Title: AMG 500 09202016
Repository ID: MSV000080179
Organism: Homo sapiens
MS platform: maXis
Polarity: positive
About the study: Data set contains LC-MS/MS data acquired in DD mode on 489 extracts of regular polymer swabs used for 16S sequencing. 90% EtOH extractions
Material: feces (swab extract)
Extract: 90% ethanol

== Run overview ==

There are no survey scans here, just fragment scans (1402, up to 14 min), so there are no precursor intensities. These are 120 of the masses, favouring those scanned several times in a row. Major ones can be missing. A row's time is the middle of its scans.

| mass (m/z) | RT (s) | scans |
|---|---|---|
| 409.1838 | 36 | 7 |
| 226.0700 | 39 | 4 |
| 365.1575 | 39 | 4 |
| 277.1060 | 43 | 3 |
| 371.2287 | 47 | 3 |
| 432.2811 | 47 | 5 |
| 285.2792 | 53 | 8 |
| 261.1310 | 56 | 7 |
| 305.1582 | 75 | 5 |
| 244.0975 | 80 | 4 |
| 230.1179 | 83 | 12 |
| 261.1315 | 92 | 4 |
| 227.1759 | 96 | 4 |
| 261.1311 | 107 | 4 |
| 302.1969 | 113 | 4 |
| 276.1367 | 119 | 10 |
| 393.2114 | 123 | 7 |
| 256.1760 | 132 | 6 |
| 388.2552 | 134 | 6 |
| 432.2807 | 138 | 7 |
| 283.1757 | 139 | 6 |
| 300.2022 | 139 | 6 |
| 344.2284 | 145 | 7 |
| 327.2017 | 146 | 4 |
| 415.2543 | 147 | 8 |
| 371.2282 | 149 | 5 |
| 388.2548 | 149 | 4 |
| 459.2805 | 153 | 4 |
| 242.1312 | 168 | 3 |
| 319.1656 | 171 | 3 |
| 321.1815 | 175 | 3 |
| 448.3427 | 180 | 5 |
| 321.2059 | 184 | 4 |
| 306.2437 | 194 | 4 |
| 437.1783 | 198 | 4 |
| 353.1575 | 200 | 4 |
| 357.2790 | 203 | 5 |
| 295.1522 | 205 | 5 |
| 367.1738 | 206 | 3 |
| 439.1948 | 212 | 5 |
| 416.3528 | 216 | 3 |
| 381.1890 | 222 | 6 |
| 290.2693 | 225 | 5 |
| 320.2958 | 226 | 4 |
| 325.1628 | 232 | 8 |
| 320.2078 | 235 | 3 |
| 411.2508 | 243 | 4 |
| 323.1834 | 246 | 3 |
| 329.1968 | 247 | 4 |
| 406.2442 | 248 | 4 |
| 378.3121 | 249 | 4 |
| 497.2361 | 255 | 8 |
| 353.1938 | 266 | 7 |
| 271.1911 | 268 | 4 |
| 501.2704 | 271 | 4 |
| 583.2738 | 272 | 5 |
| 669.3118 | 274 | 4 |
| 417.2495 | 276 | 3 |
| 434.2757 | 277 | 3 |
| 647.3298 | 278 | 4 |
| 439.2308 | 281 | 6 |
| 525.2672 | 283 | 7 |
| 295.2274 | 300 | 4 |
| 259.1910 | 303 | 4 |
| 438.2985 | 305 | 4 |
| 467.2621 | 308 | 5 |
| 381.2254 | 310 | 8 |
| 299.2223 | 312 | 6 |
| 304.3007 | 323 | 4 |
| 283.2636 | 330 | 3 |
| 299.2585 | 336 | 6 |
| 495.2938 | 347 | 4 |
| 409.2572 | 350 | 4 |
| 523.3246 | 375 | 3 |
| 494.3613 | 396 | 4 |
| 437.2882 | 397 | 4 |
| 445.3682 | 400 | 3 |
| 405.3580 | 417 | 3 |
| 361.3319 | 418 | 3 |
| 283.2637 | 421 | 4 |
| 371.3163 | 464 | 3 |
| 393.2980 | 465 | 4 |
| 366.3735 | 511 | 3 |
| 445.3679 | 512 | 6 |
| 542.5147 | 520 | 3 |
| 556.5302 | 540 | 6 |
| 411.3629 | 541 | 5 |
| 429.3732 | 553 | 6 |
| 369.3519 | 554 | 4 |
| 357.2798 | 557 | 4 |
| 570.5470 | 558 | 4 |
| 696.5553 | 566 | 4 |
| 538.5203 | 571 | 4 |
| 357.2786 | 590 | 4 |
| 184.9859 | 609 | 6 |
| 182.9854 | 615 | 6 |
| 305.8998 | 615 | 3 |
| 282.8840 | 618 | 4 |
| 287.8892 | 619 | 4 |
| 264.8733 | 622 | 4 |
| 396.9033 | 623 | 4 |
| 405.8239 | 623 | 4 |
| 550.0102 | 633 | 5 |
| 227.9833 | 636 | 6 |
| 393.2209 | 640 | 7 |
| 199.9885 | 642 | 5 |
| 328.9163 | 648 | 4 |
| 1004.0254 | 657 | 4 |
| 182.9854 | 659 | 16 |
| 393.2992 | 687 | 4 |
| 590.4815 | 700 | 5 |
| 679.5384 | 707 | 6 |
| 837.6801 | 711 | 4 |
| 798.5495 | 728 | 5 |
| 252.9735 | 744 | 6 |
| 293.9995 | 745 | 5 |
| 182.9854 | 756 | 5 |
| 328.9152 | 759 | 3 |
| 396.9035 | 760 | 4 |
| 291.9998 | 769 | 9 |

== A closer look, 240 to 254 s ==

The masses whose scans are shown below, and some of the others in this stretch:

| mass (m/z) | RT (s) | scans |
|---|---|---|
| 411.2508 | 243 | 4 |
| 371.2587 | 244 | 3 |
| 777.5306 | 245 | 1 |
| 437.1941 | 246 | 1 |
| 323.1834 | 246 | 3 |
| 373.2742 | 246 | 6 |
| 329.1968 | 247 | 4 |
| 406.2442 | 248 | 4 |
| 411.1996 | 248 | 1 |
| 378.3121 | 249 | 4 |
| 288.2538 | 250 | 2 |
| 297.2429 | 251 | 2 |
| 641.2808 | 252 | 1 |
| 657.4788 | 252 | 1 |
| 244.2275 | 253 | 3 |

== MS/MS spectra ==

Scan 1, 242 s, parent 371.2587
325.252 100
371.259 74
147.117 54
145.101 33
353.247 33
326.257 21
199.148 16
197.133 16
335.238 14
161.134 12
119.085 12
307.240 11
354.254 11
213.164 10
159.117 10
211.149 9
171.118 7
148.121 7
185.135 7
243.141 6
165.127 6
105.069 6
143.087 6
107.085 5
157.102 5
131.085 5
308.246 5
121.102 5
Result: Composition C24H35O3+; not identified further. Class: Steroids and steroid derivatives.

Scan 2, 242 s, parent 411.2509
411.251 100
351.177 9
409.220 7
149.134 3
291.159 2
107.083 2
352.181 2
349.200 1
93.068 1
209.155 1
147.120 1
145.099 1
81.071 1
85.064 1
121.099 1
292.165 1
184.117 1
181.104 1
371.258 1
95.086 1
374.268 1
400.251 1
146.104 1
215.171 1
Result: Ion formula probably C24H36NaO4+. A better scan would help confirm this.

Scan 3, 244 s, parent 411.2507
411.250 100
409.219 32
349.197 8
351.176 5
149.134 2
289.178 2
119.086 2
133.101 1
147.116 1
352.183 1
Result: Ion formula probably C24H36NaO4+. A better scan would help confirm this.

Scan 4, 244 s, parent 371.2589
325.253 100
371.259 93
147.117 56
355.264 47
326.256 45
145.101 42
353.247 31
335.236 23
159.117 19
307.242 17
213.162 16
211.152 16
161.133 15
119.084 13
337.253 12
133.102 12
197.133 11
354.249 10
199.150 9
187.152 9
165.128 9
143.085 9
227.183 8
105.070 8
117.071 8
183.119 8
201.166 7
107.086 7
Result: Composition C24H35O3+; not identified further. Class: Steroids and steroid derivatives.

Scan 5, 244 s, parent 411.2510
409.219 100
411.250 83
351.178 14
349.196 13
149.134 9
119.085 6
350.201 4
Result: Ion formula probably C24H36NaO4+. A better scan would help confirm this.

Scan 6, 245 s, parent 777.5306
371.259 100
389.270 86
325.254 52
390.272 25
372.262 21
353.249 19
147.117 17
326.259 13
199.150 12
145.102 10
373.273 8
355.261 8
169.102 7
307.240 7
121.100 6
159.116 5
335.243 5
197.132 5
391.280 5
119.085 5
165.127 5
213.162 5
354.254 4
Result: Composition C48H73O8+; not identified further. Class: Steroids and steroid derivatives.

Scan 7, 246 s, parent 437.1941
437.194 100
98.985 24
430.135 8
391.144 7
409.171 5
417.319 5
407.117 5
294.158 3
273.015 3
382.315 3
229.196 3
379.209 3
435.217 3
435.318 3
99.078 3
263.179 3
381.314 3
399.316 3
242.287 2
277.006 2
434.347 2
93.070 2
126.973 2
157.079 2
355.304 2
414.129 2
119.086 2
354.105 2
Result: Ion formula probably C24H30NaO6+.

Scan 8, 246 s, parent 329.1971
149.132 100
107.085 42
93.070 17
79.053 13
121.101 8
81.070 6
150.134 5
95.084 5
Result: Likely formula C17H28O6 ([M+H]+, ion C17H29O6+). Class: Carboxylic acids and derivatives.

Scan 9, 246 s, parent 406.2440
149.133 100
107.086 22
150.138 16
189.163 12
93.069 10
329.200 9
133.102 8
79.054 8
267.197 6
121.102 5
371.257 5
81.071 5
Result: Likely formula C19H32O8 ([M+NH4]+, ion C19H36NO8+). Class: Carboxylic acids and derivatives. Another ion of the same compound would help confirm this.

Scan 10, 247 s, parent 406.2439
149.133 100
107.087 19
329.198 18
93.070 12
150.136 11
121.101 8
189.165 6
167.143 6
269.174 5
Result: Likely formula C19H32O8 ([M+NH4]+, ion C19H36NO8+). Class: Carboxylic acids and derivatives.

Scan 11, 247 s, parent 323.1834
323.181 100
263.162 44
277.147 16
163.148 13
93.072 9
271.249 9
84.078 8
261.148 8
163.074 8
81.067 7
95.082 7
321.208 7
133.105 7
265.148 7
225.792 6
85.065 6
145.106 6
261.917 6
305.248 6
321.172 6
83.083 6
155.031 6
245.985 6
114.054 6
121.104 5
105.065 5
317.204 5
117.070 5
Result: Losses from the precursor: C2H4O2 to 263.162. Ion formula probably C16H28NaO5+.

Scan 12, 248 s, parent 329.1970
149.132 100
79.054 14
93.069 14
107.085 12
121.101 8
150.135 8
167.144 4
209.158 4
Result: Losses from the precursor: C6H12O6 to 149.132. Likely formula C17H28O6 ([M+H]+, ion C17H29O6+). A better scan would help confirm this.

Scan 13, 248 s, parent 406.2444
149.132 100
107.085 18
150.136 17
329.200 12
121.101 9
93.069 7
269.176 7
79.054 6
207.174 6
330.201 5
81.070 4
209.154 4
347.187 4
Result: Likely formula C19H32O8 ([M+NH4]+, ion C19H36NO8+). Class: Carboxylic acids and derivatives.

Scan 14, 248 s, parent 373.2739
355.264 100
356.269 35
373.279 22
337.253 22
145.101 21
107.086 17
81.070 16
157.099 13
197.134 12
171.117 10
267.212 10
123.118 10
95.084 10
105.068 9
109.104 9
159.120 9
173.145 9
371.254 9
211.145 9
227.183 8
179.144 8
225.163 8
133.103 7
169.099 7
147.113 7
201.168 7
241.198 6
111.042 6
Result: Composition C24H37O3+; not identified further.

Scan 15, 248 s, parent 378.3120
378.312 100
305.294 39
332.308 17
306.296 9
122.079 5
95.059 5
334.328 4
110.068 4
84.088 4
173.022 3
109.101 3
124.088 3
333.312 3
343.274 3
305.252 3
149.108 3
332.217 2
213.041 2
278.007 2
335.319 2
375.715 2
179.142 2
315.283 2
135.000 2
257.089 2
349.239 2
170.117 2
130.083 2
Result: Ion formula probably C22H40N3O2+.

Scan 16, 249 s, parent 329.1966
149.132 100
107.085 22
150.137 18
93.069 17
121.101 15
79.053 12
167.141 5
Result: Losses from the precursor: C6H12O6 to 149.132. Likely formula C17H28O6 ([M+H]+, ion C17H29O6+). Class: Carboxylic acids and derivatives.

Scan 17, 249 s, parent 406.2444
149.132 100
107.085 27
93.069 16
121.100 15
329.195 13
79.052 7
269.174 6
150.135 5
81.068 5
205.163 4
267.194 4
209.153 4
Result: Likely formula C19H32O8 ([M+NH4]+, ion C19H36NO8+).

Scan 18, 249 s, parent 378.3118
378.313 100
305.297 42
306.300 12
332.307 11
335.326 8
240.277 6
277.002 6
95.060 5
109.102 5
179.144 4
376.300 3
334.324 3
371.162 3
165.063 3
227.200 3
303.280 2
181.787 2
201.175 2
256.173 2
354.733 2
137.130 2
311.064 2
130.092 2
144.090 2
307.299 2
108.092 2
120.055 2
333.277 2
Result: Small ions: 109.102 C8H13+, 95.060 C5H7N2+. Formula: undetermined. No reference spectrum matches.

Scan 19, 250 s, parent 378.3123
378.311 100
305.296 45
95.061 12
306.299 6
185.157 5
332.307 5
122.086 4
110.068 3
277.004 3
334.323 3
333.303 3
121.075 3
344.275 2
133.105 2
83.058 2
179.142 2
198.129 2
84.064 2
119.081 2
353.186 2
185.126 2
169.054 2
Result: Losses from the precursor: CH2O2 to 332.307. Ranked ion formulas (unconfirmed): C22H40N3O2+, score 0.16. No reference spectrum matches.

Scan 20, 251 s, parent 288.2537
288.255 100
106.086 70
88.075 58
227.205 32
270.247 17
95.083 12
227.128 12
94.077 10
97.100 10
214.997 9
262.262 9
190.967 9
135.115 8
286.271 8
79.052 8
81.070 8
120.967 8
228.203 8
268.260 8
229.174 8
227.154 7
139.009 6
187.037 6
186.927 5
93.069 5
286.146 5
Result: Small ions: 88.075 C4H10NO+, 81.070 C6H9+. Formula: undetermined. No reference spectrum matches.

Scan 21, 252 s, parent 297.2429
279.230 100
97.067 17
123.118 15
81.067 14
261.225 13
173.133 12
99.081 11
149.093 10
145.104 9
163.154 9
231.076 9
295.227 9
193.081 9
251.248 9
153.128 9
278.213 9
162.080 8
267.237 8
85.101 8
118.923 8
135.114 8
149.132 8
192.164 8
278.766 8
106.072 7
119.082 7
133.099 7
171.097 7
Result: Composition C18H33O3+; not identified further.

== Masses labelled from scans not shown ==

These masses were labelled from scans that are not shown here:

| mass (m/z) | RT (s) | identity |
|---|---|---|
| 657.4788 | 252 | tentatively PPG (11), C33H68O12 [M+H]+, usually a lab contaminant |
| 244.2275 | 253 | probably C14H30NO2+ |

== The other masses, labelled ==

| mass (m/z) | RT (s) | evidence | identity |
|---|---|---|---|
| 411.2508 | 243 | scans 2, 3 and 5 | tentatively C24H36NaO4+ |
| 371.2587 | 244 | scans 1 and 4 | C24H35O3+ |
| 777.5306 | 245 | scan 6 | C48H73O8+ |
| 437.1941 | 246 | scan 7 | tentatively C24H30NaO6+ |
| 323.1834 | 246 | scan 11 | tentatively C16H28NaO5+ |
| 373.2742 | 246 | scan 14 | C24H37O3+ |
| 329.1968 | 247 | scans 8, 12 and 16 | probably C17H28O6 [M+H]+ |
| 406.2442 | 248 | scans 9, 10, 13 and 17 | probably C19H32O8 [M+NH4]+ |
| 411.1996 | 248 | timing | probably [M+Na]+ of the molecule that gives 406.2442 (C19H32O8) |
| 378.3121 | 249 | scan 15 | tentatively C22H40N3O2+ |
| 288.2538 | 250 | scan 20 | unknown |
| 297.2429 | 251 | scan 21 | probably C18H33O3+ |
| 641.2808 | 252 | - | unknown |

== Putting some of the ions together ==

- At 248 s, 2 masses probably come from one molecule, C19H32O8: 406.2442 [M+NH4]+ and 411.1996 [M+Na]+.